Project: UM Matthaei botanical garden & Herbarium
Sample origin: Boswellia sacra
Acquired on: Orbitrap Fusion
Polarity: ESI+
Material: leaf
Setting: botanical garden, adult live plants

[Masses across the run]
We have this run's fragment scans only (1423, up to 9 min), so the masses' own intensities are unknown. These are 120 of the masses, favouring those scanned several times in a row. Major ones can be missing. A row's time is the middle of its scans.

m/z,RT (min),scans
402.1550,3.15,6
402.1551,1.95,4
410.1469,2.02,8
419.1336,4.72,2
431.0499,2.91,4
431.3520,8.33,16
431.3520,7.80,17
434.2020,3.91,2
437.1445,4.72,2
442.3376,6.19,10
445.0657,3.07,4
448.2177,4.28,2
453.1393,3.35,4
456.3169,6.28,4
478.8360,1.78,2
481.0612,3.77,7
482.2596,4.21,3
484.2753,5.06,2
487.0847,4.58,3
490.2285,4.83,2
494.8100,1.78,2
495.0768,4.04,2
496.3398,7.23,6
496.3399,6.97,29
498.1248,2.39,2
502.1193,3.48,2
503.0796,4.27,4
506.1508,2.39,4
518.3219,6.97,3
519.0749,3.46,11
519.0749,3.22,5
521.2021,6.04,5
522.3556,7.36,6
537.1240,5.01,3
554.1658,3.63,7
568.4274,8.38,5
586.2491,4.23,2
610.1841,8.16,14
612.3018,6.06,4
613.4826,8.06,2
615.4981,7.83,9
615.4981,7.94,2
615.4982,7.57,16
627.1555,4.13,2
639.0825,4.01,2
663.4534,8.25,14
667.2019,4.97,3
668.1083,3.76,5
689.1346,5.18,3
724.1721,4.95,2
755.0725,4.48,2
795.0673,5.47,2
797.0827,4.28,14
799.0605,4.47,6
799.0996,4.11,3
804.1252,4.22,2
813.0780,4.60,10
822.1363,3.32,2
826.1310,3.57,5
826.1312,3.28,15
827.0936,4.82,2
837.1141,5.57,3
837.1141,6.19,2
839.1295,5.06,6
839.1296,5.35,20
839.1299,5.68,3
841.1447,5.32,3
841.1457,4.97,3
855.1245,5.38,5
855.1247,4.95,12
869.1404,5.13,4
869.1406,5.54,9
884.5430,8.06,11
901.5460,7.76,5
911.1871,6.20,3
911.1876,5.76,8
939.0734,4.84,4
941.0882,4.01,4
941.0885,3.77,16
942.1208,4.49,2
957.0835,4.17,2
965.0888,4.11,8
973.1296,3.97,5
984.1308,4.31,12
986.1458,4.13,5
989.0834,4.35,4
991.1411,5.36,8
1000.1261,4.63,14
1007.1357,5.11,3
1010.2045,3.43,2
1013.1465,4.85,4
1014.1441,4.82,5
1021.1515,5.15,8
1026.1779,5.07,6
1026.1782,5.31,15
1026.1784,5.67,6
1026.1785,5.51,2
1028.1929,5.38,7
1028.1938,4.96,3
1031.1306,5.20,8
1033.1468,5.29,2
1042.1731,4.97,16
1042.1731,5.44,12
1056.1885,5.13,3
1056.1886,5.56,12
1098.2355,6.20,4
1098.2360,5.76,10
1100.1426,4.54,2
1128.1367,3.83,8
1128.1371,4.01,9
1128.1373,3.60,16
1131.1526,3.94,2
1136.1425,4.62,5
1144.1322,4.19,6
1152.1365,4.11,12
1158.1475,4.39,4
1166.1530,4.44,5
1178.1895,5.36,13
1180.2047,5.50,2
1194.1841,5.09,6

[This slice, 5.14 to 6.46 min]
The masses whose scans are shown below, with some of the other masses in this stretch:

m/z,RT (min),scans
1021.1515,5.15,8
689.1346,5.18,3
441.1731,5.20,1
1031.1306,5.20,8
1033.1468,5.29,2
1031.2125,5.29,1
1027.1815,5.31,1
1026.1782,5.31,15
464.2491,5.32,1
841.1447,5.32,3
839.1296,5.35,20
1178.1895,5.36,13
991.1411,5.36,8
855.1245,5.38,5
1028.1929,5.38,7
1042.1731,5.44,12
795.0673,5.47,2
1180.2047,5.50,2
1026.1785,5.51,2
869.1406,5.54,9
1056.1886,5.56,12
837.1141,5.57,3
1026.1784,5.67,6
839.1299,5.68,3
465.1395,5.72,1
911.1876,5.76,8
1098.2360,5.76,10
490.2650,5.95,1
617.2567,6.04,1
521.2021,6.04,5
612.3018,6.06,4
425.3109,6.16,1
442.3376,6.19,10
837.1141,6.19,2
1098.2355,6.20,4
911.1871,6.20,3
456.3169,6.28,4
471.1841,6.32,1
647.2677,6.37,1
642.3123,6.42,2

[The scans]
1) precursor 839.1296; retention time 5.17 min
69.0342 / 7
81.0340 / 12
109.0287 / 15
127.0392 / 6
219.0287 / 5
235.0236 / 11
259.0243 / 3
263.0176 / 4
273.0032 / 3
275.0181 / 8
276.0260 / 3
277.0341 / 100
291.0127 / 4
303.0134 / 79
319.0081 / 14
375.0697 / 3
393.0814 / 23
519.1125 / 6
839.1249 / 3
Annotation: Composition C38H31O22+; not identified further. Class: Tannins.
Fragment ions:
839.1249: C38H31O22+ (precursor)
519.1125: C24H23O13+
393.0814: C18H17O10+
291.0127: C13H7O8+
277.0341: C13H9O7+
275.0181: C13H7O7+
235.0236: C11H7O6+
219.0287: C11H7O5+
109.0287: C6H5O2+
81.0340: C5H5O+
69.0342: C4H5O+

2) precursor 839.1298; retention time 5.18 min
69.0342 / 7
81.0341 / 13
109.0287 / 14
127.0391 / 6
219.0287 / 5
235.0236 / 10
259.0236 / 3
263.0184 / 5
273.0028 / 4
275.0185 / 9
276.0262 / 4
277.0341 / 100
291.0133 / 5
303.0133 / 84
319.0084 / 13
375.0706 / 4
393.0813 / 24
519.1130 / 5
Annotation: Composition C38H31O22+; not identified further.
Fragment ions:
519.1130: C24H23O13+
393.0813: C18H17O10+
291.0133: C13H7O8+
277.0341: C13H9O7+
275.0185: C13H7O7+
263.0184: C12H7O7+
235.0236: C11H7O6+
219.0287: C11H7O5+
109.0287: C6H5O2+
81.0341: C5H5O+
69.0342: C4H5O+

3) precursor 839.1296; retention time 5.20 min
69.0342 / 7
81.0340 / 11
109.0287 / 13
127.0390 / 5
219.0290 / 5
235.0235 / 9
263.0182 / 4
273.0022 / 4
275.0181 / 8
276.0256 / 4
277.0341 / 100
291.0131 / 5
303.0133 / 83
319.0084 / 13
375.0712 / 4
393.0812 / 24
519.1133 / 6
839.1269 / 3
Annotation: Composition C38H31O22+; not identified further. Class: Tannins.
Fragment ions:
839.1269: C38H31O22+ (precursor)
519.1133: C24H23O13+
393.0812: C18H17O10+
375.0712: C18H15O9+
291.0131: C13H7O8+
277.0341: C13H9O7+
275.0181: C13H7O7+
263.0182: C12H7O7+
235.0235: C11H7O6+
219.0290: C11H7O5+
109.0287: C6H5O2+
81.0340: C5H5O+
69.0342: C4H5O+

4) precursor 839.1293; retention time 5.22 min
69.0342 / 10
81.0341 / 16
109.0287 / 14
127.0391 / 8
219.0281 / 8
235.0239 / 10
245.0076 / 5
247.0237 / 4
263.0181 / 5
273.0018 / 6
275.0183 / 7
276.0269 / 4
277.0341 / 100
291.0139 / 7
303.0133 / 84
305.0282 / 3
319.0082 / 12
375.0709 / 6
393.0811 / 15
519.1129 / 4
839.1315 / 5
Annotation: Composition C38H31O22+; not identified further.
Fragment ions:
839.1315: C38H31O22+ (precursor)
519.1129: C24H23O13+
393.0811: C18H17O10+
375.0709: C18H15O9+
291.0139: C13H7O8+
277.0341: C13H9O7+
275.0183: C13H7O7+
263.0181: C12H7O7+
235.0239: C11H7O6+
219.0281: C11H7O5+
109.0287: C6H5O2+
81.0341: C5H5O+
69.0342: C4H5O+

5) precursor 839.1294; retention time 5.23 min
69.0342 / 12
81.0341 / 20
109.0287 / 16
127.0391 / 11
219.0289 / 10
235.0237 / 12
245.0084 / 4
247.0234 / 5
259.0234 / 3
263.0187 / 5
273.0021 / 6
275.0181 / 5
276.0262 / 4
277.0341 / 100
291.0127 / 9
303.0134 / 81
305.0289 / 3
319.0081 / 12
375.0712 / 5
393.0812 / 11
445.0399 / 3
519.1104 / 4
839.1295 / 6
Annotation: Composition C38H31O22+; not identified further.
Fragment ions:
839.1295: C38H31O22+ (precursor)
393.0812: C18H17O10+
375.0712: C18H15O9+
291.0127: C13H7O8+
277.0341: C13H9O7+
275.0181: C13H7O7+
263.0187: C12H7O7+
247.0234: C12H7O6+
235.0237: C11H7O6+
219.0289: C11H7O5+
109.0287: C6H5O2+
81.0341: C5H5O+
69.0342: C4H5O+

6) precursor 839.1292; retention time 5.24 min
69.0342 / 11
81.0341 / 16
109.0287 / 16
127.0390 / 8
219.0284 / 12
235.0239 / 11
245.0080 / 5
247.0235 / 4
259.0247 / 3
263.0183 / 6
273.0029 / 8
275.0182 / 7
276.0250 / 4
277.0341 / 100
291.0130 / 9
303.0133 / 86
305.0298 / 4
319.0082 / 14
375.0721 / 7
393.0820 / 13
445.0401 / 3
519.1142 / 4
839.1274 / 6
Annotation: Composition C38H31O22+; not identified further.
Fragment ions:
839.1274: C38H31O22+ (precursor)
393.0820: C18H17O10+
375.0721: C18H15O9+
305.0298: C14H9O8+
291.0130: C13H7O8+
277.0341: C13H9O7+
275.0182: C13H7O7+
263.0183: C12H7O7+
247.0235: C12H7O6+
235.0239: C11H7O6+
219.0284: C11H7O5+
109.0287: C6H5O2+
81.0341: C5H5O+
69.0342: C4H5O+

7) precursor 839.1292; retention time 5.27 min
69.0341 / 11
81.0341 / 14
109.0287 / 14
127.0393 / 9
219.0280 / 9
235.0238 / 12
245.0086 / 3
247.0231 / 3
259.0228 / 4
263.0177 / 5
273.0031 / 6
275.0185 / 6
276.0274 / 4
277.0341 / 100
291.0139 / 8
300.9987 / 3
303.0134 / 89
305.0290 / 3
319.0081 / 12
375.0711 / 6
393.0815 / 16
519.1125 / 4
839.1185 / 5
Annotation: Composition C38H31O22+; not identified further.
Fragment ions:
393.0815: C18H17O10+
375.0711: C18H15O9+
291.0139: C13H7O8+
277.0341: C13H9O7+
275.0185: C13H7O7+
235.0238: C11H7O6+
109.0287: C6H5O2+
81.0341: C5H5O+
69.0341: C4H5O+

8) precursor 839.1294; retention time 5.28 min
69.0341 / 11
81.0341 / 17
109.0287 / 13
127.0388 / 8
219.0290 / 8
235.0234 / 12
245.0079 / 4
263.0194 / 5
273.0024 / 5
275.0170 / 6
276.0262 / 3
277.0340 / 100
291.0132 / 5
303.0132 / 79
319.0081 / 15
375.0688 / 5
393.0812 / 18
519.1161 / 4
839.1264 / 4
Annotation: Composition C38H31O22+; not identified further. Class: Tannins.
Fragment ions:
839.1264: C38H31O22+ (precursor)
519.1161: C24H23O13+
393.0812: C18H17O10+
291.0132: C13H7O8+
277.0340: C13H9O7+
263.0194: C12H7O7+
235.0234: C11H7O6+
219.0290: C11H7O5+
109.0287: C6H5O2+
81.0341: C5H5O+
69.0341: C4H5O+

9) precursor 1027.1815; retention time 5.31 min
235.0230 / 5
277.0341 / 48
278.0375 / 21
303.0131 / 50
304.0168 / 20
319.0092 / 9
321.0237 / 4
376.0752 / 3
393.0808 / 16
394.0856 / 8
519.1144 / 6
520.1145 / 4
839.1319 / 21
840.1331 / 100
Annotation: Best ion formula, uncertain: C45H40NO27+. Class: Tannins. The selected precursor is its M+1 isotope peak.

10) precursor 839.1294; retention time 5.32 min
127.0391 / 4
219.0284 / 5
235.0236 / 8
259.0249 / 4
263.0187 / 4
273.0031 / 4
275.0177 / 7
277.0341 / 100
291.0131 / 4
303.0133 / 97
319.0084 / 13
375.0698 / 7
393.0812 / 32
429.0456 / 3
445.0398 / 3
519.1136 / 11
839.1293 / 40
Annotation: Composition C38H31O22+; not identified further. Class: Tannins.
Fragment ions:
839.1293: C38H31O22+ (precursor)
519.1136: C24H23O13+
393.0812: C18H17O10+
375.0698: C18H15O9+
291.0131: C13H7O8+
277.0341: C13H9O7+
275.0177: C13H7O7+
259.0249: C13H7O6+
235.0236: C11H7O6+
219.0284: C11H7O5+

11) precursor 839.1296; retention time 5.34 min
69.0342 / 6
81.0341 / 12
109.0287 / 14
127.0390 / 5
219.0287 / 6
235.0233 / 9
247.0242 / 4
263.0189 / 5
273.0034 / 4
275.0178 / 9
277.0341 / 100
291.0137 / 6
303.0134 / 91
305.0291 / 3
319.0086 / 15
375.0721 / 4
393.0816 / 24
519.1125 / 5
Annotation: Composition C38H31O22+; not identified further. Class: Tannins.
Fragment ions:
519.1125: C24H23O13+
393.0816: C18H17O10+
375.0721: C18H15O9+
291.0137: C13H7O8+
277.0341: C13H9O7+
275.0178: C13H7O7+
263.0189: C12H7O7+
235.0233: C11H7O6+
219.0287: C11H7O5+
109.0287: C6H5O2+
81.0341: C5H5O+
69.0342: C4H5O+

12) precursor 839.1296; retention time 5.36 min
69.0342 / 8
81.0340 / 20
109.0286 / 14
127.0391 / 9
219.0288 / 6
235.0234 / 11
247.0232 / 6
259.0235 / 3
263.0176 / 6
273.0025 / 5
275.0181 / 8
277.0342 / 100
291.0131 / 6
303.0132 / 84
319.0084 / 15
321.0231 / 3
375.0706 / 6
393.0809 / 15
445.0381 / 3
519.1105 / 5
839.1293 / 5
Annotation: Composition C38H31O22+; not identified further.
Fragment ions:
839.1293: C38H31O22+ (precursor)
519.1105: C31H19O8+
393.0809: C18H17O10+
375.0706: C18H15O9+
291.0131: C13H7O8+
277.0342: C13H9O7+
275.0181: C13H7O7+
247.0232: C12H7O6+
235.0234: C11H7O6+
219.0288: C11H7O5+
109.0286: C6H5O2+
81.0340: C5H5O+
69.0342: C4H5O+

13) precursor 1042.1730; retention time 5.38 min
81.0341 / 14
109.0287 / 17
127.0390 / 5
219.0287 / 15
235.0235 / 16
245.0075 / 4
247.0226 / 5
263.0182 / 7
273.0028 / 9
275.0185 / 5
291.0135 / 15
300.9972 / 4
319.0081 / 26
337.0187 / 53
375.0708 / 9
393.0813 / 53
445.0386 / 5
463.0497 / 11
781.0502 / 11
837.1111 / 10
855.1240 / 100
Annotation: Best ion formula, uncertain: C45H40NO28+. This ion alone may not settle the call.
Fragment ions:
855.1240: C38H31O23+ loss of C7H9NO5
781.0502: C34H21O22+
463.0497: C20H15O13+
393.0813: C18H17O10+
375.0708: C18H15O9+
337.0187: C14H9O10+
291.0135: C13H7O8+
275.0185: C13H7O7+
263.0182: C12H7O7+
235.0235: C11H7O6+
219.0287: C11H7O5+
109.0287: C6H5O2+
81.0341: C5H5O+

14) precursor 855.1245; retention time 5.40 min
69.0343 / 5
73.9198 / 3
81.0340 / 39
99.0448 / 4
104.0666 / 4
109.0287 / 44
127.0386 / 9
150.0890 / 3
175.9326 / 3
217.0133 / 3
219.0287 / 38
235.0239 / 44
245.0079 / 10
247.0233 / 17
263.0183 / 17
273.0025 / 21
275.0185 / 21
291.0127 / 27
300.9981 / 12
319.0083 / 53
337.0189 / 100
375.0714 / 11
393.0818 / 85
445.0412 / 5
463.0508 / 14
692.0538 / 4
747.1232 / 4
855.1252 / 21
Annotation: Low-mass fragments fit 109.0287 C6H5O2+, 81.0340 C5H5O+, 69.0343 C4H5O+.

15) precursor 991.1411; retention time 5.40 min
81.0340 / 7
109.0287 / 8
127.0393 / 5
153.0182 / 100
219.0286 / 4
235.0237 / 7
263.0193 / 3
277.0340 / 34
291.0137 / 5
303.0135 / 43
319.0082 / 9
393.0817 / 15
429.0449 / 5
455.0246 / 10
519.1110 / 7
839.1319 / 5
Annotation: Low-mass fragments fit 109.0287 C6H5O2+, 81.0340 C5H5O+.

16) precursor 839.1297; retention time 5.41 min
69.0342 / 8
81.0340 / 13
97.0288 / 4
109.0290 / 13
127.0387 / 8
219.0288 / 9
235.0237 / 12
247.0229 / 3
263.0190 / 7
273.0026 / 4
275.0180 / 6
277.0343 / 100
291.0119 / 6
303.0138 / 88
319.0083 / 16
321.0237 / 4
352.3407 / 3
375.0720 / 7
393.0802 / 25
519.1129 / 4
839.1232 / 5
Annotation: Composition C38H31O22+; not identified further.
Fragment ions:
839.1232: C38H31O22+ (precursor)
375.0720: C18H15O9+
277.0343: C13H9O7+
275.0180: C13H7O7+
263.0190: C12H7O7+
235.0237: C11H7O6+
219.0288: C11H7O5+
109.0290: C6H5O2+
97.0288: C5H5O2+
81.0340: C5H5O+
69.0342: C4H5O+

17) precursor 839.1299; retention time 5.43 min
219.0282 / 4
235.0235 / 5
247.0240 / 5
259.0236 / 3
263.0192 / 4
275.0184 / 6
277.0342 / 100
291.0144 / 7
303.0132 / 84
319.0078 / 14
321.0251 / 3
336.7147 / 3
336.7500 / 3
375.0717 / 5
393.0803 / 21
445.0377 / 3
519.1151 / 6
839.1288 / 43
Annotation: Composition C38H31O22+; not identified further.
Fragment ions:
839.1288: C38H31O22+ (precursor)
519.1151: C24H23O13+
393.0803: C18H17O10+
375.0717: C18H15O9+
291.0144: C13H7O8+
277.0342: C13H9O7+
275.0184: C13H7O7+
247.0240: C12H7O6+
235.0235: C11H7O6+

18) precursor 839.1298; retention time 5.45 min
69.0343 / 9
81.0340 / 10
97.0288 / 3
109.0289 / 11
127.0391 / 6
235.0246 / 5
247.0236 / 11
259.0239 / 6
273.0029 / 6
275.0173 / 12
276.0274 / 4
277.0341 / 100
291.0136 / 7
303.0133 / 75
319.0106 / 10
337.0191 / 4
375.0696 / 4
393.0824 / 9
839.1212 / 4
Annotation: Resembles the [M+H]+ spectrum of Pedunculagin (O=CC1OC(=O)c2cc(O)c(O)c(O)c2-c2c(cc(O)c(O)c2O)C(=O)OC1C1OC(=O)c2cc(O)c(O)c(O)c2-c2c(cc(O)c(O)c2O)C(=O)OCC1O, m/z 785.0832); the precursor differs by +C4H6. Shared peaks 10, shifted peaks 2. Ion C38H31O22+, neutral C38H30O22. The formula is firmer than the structure.
Fragment ions:
277.0341: C13H9O7+
259.0239: C13H7O6+
247.0236: C12H7O6+
81.0340: C5H5O+
69.0343: C4H5O+

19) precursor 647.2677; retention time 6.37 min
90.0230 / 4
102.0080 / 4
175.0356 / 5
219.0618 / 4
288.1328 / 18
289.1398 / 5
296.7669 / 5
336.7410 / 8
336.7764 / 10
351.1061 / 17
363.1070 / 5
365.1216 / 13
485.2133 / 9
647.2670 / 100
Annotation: C31H44NaO13+; most likely C31H44O13 as [M+Na]+. No structure assigned.
Fragment ions:
647.2670: C31H44NaO13+ (precursor)
485.2133: C25H34NaO8+ loss of C6H10O5
365.1216: C16H22NaO8+
351.1061: C15H20NaO8+
288.1328: C15H21NaO4+•
102.0080: C5H3NaO+•

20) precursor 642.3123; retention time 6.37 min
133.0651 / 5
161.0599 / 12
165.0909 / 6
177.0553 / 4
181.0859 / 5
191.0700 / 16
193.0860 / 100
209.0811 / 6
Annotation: Elutes with scan 19, and the two masses fit one molecule, C31H44O13, as [M+Na]+ there and [M+NH4]+ here. So this ion is probably C31H48NO13+.
Fragment ions:
209.0811: C11H13O4+
193.0860: C11H13O3+
191.0700: C11H11O3+
181.0859: C10H13O3+
165.0909: C10H13O2+
161.0599: C10H9O2+
133.0651: C9H9O+

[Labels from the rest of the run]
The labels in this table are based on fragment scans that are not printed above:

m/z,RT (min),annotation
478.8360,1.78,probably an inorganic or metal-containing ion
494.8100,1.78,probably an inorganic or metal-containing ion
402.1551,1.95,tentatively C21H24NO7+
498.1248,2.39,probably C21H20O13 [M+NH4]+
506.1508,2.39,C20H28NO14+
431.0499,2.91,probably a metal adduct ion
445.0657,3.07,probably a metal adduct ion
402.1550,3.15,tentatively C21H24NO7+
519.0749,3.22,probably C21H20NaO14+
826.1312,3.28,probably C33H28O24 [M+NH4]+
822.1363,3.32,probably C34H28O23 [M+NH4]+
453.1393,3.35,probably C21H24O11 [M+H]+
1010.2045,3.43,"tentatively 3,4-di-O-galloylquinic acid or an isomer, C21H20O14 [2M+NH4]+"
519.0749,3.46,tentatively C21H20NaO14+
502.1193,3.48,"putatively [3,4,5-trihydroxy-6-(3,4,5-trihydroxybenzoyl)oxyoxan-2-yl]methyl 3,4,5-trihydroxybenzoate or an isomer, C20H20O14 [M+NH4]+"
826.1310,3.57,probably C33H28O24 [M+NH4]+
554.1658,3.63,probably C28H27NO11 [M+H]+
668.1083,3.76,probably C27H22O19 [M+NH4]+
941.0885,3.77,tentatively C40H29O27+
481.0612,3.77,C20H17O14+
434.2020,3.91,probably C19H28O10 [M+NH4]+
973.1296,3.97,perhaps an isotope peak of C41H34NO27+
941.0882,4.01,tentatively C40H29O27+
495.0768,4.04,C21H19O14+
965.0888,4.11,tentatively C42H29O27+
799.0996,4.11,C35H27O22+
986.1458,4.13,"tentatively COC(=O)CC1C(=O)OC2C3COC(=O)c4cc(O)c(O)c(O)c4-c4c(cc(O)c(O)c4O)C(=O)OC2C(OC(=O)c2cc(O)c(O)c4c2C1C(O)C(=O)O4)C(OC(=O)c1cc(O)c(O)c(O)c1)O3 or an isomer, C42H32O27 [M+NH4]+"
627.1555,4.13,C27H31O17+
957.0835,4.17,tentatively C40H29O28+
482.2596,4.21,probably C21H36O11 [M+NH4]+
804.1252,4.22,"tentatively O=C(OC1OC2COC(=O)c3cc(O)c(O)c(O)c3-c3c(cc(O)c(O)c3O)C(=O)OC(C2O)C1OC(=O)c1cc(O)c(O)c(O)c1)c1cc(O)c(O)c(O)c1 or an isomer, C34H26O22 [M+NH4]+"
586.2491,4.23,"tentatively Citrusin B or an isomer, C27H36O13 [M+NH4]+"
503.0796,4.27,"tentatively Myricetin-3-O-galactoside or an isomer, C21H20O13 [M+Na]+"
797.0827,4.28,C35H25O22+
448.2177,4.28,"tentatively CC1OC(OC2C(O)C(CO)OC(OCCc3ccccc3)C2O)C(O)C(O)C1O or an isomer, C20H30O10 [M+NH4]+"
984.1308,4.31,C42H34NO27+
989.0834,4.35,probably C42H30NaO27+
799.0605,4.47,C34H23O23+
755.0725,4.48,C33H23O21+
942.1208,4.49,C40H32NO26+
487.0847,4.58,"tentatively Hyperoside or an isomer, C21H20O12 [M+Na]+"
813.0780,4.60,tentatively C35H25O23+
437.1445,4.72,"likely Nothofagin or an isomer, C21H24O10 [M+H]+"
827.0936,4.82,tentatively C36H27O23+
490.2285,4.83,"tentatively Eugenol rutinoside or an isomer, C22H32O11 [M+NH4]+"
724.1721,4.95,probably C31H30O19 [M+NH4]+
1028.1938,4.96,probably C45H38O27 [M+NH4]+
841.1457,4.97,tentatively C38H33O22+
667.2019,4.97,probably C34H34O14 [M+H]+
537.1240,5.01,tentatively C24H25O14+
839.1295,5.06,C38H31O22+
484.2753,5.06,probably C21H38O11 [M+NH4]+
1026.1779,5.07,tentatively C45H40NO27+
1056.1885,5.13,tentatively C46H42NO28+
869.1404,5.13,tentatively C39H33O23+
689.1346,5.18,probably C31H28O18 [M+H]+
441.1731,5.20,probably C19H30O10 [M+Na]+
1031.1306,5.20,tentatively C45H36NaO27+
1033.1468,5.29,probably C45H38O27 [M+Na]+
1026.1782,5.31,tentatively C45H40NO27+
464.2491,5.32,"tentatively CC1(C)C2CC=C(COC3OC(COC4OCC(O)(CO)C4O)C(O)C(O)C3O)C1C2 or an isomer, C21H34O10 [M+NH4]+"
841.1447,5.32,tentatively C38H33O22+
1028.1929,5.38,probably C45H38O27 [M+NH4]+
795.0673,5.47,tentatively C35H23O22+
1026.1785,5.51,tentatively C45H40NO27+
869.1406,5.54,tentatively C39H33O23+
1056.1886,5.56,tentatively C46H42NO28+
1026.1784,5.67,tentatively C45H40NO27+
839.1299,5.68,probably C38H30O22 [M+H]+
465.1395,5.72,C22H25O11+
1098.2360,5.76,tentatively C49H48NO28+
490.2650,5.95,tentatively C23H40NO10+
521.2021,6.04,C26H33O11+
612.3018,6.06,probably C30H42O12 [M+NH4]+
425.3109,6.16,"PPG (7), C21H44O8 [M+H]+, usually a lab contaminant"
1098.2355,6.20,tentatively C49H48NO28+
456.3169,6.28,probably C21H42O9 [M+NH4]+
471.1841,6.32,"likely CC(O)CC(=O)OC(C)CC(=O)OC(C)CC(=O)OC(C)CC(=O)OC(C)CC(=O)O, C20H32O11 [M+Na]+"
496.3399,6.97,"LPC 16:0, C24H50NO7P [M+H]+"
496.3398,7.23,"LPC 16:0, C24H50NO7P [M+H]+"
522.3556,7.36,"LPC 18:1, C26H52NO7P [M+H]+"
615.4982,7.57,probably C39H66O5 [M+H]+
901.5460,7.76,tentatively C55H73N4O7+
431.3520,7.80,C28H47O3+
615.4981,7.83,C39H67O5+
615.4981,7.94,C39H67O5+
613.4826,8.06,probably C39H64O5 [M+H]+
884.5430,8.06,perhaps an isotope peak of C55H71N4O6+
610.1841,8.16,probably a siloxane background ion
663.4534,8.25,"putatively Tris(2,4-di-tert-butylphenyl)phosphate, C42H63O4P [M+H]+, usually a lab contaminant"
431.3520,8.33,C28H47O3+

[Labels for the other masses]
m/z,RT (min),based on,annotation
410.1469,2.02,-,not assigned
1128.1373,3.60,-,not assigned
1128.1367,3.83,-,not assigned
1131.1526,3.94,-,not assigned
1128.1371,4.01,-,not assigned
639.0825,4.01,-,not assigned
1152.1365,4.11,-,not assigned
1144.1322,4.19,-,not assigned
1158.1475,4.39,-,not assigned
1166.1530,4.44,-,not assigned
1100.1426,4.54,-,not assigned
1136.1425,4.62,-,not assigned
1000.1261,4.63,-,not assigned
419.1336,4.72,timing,probably [M+H-H2O]+ of the molecule that gives 437.1445 (likely Nothofagin or an isomer)
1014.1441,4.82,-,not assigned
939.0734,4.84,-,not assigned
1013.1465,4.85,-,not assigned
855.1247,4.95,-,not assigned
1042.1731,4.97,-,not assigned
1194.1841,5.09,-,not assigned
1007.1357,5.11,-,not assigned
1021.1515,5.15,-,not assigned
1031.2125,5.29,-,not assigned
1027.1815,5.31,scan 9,perhaps an isotope peak of C45H40NO27+
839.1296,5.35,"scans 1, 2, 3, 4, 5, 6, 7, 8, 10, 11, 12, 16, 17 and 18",probably C38H30O22 [M+H]+
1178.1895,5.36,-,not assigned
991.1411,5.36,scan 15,not assigned
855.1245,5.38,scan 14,not assigned
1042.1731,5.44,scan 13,tentatively C45H40NO28+
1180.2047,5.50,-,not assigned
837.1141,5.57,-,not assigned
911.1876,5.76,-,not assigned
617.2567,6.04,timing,probably [M+Na]+ of the molecule that gives 612.3018 (C30H42O12)
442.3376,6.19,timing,"probably [M+NH4]+ of the molecule that gives 425.3109 (PPG (7)), usually a lab contaminant"
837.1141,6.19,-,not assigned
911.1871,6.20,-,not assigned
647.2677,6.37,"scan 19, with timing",probably [M+Na]+ of the molecule that gives 642.3123 (C31H44O13)
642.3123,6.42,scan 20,probably C31H44O13 [M+NH4]+
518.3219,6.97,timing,probably [M+Na]+ of the molecule that gives 496.3399 (LPC 16:0)
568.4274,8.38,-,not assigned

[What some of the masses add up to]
- At 4.72 min, 2 masses probably come from one molecule, likely Nothofagin or an isomer (C21H24O10): 437.1445 [M+H]+ and 419.1336 [M+H-H2O]+.
- At 6.06 min, 2 masses probably come from one molecule, C30H42O12: 612.3018 [M+NH4]+ and 617.2567 [M+Na]+.
- At 6.16 min, 2 masses probably come from one molecule, PPG (7) (C21H44O8), usually a lab contaminant: 425.3109 [M+H]+ and 442.3376 [M+NH4]+.
- At 6.42 min, 2 masses probably come from one molecule, C31H44O13: 642.3123 [M+NH4]+ and 647.2677 [M+Na]+.
- At 6.97 min, 2 masses probably come from one molecule, LPC 16:0 (C24H50NO7P): 496.3399 [M+H]+ and 518.3219 [M+Na]+.